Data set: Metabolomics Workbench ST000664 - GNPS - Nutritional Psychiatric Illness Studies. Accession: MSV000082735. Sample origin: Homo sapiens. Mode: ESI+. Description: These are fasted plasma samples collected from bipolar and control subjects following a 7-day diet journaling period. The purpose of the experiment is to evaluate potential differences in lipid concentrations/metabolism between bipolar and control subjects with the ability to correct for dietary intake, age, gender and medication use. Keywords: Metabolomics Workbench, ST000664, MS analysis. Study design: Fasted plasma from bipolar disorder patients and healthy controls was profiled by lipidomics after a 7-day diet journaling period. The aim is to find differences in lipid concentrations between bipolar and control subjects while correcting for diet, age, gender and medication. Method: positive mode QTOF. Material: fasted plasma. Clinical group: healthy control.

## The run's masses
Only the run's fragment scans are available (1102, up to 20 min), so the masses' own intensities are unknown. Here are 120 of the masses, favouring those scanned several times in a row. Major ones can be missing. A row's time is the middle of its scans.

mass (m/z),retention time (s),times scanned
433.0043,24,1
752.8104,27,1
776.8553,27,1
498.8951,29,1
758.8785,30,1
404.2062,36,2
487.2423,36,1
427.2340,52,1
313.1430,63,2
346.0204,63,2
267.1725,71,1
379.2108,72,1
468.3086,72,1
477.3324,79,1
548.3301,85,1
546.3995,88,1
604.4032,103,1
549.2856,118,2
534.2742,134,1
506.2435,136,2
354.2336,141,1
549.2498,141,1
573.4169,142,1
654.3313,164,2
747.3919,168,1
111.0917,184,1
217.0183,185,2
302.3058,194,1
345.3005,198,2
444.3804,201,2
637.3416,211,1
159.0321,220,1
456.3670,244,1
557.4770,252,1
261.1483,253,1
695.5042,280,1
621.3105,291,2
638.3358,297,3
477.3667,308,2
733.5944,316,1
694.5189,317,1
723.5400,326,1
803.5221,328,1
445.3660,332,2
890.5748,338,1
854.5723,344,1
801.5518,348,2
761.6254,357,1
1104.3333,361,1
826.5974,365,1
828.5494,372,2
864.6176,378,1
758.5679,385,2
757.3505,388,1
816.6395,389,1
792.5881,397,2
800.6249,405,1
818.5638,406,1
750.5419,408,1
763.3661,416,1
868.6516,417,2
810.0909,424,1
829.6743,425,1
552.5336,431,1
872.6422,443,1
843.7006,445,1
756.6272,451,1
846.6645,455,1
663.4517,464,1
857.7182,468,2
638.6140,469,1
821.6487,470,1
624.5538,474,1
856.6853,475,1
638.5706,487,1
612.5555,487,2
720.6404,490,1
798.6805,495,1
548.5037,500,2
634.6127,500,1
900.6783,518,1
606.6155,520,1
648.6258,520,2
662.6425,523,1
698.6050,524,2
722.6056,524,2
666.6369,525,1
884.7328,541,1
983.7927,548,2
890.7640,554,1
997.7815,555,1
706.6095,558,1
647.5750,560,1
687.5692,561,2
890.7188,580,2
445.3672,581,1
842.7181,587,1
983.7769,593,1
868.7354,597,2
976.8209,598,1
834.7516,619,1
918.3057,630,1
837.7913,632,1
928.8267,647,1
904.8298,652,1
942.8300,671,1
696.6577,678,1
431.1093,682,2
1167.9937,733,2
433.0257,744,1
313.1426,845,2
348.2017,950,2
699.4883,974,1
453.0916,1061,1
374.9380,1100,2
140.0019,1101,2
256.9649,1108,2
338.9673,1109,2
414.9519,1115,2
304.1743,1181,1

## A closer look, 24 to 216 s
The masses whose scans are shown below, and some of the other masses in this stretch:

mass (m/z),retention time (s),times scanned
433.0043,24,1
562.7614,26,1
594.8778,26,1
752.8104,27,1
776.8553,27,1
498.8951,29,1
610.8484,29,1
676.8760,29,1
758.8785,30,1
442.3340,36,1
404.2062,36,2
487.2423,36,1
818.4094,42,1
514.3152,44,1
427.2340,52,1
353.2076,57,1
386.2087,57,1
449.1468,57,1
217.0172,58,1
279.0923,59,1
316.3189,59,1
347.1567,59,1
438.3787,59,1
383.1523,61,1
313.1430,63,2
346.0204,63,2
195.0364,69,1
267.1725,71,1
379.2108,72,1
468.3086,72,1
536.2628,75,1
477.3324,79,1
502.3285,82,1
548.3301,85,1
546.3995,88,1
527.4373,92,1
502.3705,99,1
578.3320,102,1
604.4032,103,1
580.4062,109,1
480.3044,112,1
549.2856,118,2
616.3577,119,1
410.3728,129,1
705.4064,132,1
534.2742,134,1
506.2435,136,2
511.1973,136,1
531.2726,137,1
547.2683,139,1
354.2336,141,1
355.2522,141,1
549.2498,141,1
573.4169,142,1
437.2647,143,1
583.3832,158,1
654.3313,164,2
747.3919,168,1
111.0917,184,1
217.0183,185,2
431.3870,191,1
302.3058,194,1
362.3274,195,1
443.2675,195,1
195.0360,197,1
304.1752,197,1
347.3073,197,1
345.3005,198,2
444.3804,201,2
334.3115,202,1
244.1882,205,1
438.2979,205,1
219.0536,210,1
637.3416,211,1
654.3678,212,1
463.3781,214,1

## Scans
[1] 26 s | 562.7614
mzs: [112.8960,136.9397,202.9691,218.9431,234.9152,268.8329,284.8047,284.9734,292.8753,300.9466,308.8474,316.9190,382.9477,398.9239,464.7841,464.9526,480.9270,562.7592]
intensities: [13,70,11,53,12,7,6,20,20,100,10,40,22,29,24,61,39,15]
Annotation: Likely inorganic or metal-containing ion. (p = 0.80)

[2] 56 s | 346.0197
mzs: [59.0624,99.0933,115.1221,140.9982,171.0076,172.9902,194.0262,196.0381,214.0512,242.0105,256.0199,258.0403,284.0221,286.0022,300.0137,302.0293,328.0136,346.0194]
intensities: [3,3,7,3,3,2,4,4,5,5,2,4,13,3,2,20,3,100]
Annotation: Likely metal adduct ion. (p = 0.65)

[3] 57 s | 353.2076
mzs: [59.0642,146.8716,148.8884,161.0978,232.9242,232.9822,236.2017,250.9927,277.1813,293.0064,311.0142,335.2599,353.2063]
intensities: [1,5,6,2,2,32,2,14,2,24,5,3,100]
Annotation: Ion formula probably C18H34KO4+. This ion alone may not settle the call.

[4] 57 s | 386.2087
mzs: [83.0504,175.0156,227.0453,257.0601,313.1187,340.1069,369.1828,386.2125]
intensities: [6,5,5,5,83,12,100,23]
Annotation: Ion formula probably C19H33NO5P+. (p = 0.57).
Annotated peaks: m/z 83.0504 C5H7O+; m/z 175.0156 C6H8O4P+; m/z 227.0453 C10H12O4P+; m/z 313.1187 C15H22O5P+; m/z 369.1828 C19H30O5P+; m/z 386.2125 C19H33NO5P+ precursor

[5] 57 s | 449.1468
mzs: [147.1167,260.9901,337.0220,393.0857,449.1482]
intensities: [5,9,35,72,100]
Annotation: Ion formula probably C19H31O8P2+. A better scan would help confirm this. (p = 0.71).
Annotated peaks: m/z 147.1167 C11H15+; m/z 337.0220 C11H15O8P2+; m/z 393.0857 C15H23O8P2+; m/z 449.1482 C19H31O8P2+ precursor
Possible structures for C19H30O8P2 [M+H]+ (probability): CC(C)(C)c1ccc(OP2(=O)OCC3(COP(=O)(O)OC3)CO2)c(C(C)(C)C)c1 32%; none of these 68%

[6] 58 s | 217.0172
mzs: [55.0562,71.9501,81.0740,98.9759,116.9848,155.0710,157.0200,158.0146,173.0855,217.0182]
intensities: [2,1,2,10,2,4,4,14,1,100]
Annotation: Likely iron adduct ion: FeC10H11NO+. (p = 0.55)

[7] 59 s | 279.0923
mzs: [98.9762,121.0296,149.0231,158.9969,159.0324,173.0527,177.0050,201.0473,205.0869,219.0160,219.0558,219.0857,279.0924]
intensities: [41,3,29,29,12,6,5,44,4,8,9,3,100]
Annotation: Triphenylphosphine oxide, O=P(c1ccccc1)(c1ccccc1)c1ccccc1 or a close isomer (C18H15OP, [M+H]+).

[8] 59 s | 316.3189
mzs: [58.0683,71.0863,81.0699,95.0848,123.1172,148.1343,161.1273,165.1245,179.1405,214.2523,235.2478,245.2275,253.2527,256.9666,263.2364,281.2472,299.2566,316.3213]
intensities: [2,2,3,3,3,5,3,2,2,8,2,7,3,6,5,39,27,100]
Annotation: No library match. Formula: undetermined. Low-mass fragments fit 81.0699 C6H9+.

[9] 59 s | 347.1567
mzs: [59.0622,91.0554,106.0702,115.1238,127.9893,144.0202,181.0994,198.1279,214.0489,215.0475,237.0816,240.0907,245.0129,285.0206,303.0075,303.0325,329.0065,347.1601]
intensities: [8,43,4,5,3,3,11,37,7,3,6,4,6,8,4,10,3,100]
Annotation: Ion formula probably C22H23N2S+. (p = 0.59).
Annotated peaks: m/z 91.0554 C7H7+; m/z 115.1238 C6H15N2+; m/z 198.1279 C14H16N+; m/z 347.1601 C22H23N2S+ precursor
Possible structures for C22H22N2S [M+H]+ (probability): 1,1,3-tribenzylthiourea, S=C(NCc1ccccc1)N(Cc1ccccc1)Cc1ccccc1 16%; 1,1-dibenzyl-3-(3-methylphenyl)thiourea, Cc1cccc(NC(=S)N(Cc2ccccc2)Cc2ccccc2)c1 12%; none of these 72%

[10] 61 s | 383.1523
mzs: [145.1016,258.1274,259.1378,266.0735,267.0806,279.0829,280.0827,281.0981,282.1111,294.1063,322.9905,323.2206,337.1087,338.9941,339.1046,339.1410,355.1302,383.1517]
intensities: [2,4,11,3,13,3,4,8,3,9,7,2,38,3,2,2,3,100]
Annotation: Likely formula C22H23ClN2O2 ([M+H]+, ion C22H24ClN2O2+). (p = 0.97).
Annotated peaks: m/z 145.1016 C11H13+; m/z 266.0735 C17H13ClN+; m/z 294.1063 C19H17ClN+; m/z 337.1087 C20H18ClN2O+; m/z 383.1517 C22H24ClN2O2+ precursor

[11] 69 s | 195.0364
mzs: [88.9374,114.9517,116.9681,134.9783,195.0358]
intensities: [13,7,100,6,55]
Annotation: Likely inorganic or metal-containing ion. (p = 0.80)

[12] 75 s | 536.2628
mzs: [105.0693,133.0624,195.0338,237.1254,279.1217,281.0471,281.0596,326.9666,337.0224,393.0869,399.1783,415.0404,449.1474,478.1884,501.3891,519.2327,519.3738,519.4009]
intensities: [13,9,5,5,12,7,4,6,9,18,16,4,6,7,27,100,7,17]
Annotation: Level 4: C20H38N7O10+.
Annotated peaks: m/z 105.0693 C8H9+; m/z 237.1254 C12H17N2O3+; m/z 478.1884 C16H28N7O10+

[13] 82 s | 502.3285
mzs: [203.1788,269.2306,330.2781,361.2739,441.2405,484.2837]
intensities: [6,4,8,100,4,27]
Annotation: Tentatively the lipid LPC 18:2 (C26H50NO7P, [M+H-H2O]+). This ion alone may not settle the call. (p = 0.51).
Annotated peaks: m/z 203.1788 C15H23+; m/z 330.2781 C22H36NO+; m/z 361.2739 C23H37O3+

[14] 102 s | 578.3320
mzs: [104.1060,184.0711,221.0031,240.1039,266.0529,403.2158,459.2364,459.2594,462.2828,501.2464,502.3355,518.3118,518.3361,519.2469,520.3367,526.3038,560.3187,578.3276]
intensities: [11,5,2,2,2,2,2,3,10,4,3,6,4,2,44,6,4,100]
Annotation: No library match. Formula: undetermined. Losses from the precursor: C2H4O2 to 518.3118. Low-mass fragments fit 104.1060 C5H14NO+.

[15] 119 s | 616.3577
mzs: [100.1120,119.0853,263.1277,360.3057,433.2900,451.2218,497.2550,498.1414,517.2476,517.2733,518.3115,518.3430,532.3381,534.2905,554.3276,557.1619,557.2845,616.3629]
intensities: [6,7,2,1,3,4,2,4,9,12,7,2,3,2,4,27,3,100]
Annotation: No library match. Formula: undetermined. Losses from the precursor: C3H9N to 557.2845. Low-mass fragments fit 119.0853 C9H11+, 100.1120 C6H14N+.

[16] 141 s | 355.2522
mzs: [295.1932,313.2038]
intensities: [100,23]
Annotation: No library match. Ranked ion formulas (unconfirmed): C18H35N4OS+ 0.25.

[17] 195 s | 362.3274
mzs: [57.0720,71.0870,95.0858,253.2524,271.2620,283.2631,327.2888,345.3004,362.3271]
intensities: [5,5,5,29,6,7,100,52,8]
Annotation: Likely the lipid MG 17:0 (C20H40O4, [M+NH4]+). (p = 0.83).
Annotated peaks: m/z 95.0858 C7H11+; m/z 253.2524 C17H33O+; m/z 271.2620 C17H35O2+; m/z 283.2631 C18H35O2+; m/z 327.2888 C20H39O3+; m/z 345.3004 C20H41O4+; m/z 362.3271 C20H44NO4+ precursor

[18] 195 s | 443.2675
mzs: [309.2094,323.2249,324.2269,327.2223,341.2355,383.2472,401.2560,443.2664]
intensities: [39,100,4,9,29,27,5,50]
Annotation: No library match. Ranked ion formulas (unconfirmed): C20H45O6P2+ 0.20. Losses from the precursor: C2H4O2 to 383.2472.

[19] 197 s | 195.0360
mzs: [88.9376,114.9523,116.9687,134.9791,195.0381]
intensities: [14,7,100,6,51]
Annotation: Likely inorganic or metal-containing ion. (p = 0.80)

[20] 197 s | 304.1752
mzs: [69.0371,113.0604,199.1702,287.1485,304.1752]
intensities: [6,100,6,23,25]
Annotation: [M+NH4]+ of C14H22O6, probably C=C(C)C(=O)OCCOCCOCCOC(=O)C(=C)C. (p = 0.79). Likely class: Carboxylic acids and derivatives.
Annotated peaks: m/z 113.0604 C6H9O2+; m/z 199.1702 C12H23O2+; m/z 287.1485 C14H23O6+; m/z 304.1752 C14H26NO6+ precursor
Possible structures for C14H22O6 [M+NH4]+ (probability): C=C(C)C(=O)OCCOCCOCCOC(=O)C(=C)C 79%; none of these 21%

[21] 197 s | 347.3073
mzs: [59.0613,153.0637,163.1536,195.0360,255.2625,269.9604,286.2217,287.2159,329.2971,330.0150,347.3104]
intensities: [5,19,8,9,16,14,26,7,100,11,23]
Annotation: Tentatively didecylphosphinic acid, CCCCCCCCCCP(=O)(O)CCCCCCCCCC or a related isomer (C20H43O2P, [M+H]+). A better scan would help confirm this. (p = 0.52)

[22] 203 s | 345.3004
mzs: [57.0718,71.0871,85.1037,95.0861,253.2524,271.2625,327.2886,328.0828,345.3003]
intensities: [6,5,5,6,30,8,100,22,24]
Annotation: Appears at about the same time as scan 17, and together they fit one molecule, C20H40O4, as [M+NH4]+ there and [M+H]+ here. Tentatively the lipid MG 17:0 (C20H40O4, [M+H]+). (p = 0.62).
Annotated peaks: m/z 95.0861 C7H11+; m/z 253.2524 C17H33O+; m/z 271.2625 C17H35O2+; m/z 327.2886 C20H39O3+; m/z 345.3003 C20H41O4+ precursor

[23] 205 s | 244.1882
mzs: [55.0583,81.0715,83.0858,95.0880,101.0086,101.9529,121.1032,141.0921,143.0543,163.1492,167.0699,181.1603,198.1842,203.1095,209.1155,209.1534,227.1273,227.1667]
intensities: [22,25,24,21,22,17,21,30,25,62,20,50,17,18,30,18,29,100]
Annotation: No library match. Formula: undetermined. Losses from the precursor: H2O + NH3 to 209.1534, CH2O2 to 198.1842.

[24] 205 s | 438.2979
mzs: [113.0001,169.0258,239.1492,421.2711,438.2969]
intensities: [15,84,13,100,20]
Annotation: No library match. Ranked ion formulas (unconfirmed): C21H45NO6P+ 0.64. Assuming C21H45NO6P+: fragments: 421.2711 C21H42O6P+, 169.0258 C4H10O5P+, 113.0001 CH6O4P+. Losses from the precursor: NH3 to 421.2711.

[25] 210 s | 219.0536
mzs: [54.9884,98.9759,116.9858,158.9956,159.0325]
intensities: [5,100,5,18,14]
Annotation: Likely metal adduct ion. (p = 0.60)

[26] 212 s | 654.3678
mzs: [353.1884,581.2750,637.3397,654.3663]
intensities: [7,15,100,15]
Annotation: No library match. Ranked ion formulas (unconfirmed): C36H52N3O8+ 0.08.

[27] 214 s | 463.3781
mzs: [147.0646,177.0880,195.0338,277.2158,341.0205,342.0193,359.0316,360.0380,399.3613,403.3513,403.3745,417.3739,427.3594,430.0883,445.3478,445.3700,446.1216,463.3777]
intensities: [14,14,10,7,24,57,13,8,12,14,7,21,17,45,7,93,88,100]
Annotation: The ion is C29H51O4+. A better scan would help confirm this.

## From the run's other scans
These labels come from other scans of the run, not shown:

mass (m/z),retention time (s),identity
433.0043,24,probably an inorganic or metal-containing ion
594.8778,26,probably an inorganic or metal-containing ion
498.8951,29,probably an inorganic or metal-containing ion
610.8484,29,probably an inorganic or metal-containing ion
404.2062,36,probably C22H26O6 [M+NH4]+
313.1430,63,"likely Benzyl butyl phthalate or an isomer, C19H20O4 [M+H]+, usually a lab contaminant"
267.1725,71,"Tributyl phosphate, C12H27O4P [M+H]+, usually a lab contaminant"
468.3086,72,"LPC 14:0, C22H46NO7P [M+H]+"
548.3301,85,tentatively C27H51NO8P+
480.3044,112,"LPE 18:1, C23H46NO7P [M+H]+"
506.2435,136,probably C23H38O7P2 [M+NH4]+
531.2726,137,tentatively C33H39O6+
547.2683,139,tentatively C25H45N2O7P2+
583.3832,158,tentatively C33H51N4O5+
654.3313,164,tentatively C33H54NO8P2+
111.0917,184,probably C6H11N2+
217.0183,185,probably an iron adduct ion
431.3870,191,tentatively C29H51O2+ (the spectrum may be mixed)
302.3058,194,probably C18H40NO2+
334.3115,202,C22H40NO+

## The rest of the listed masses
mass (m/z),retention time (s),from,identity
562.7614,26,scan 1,probably an inorganic or metal-containing ion
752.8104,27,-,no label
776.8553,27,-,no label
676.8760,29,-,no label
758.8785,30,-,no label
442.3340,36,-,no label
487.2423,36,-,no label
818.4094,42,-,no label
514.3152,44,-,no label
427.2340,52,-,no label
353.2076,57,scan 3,tentatively C18H34KO4+
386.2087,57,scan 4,tentatively C19H33NO5P+
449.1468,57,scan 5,tentatively C19H31O8P2+
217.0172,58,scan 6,probably an iron adduct ion
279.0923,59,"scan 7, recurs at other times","likely Triphenylphosphine oxide or an isomer, C18H15OP [M+H]+, usually a lab contaminant (perhaps background, or a peak's tail)"
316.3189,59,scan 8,no label
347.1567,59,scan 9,tentatively C22H23N2S+
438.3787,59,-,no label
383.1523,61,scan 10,probably C22H23ClN2O2 [M+H]+
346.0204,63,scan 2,probably a metal adduct ion
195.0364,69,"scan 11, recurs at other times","probably an inorganic or metal-containing ion (perhaps background, or a peak's tail)"
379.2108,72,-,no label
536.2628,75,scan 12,C20H38N7O10+
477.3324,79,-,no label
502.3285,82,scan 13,"tentatively LPC 18:2, C26H50NO7P [M+H-H2O]+"
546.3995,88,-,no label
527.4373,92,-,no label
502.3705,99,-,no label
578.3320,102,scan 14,no label
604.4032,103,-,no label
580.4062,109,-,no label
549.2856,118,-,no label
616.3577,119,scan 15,no label
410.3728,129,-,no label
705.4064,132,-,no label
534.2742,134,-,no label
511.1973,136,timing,probably [M+Na]+ of the molecule that gives 506.2435 (C23H38O7P2)
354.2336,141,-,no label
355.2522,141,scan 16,no label
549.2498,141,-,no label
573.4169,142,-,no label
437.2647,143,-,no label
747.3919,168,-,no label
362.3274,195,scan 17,"likely MG 17:0, C20H40O4 [M+NH4]+"
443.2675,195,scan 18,no label
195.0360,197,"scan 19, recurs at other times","probably an inorganic or metal-containing ion (perhaps background, or a peak's tail)"
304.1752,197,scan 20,"likely C=C(C)C(=O)OCCOCCOCCOC(=O)C(=C)C, C14H22O6 [M+NH4]+, usually a lab contaminant"
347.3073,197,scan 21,"tentatively didecylphosphinic acid or an isomer, C20H43O2P [M+H]+, usually a lab contaminant"
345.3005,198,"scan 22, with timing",probably [M+H]+ of the molecule that gives 362.3274 (likely MG 17:0)
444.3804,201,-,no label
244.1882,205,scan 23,no label
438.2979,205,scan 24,no label
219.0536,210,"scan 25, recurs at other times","probably a metal adduct ion (perhaps background, or a peak's tail)"
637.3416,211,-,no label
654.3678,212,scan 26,no label
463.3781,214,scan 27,probably C29H51O4+

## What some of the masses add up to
- At 136 s, 2 masses probably come from one molecule, C23H38O7P2: 506.2435 [M+NH4]+ and 511.1973 [M+Na]+.
- At 195 s, 2 masses probably come from one molecule, likely MG 17:0 (C20H40O4): 362.3274 [M+NH4]+ and 345.3005 [M+H]+.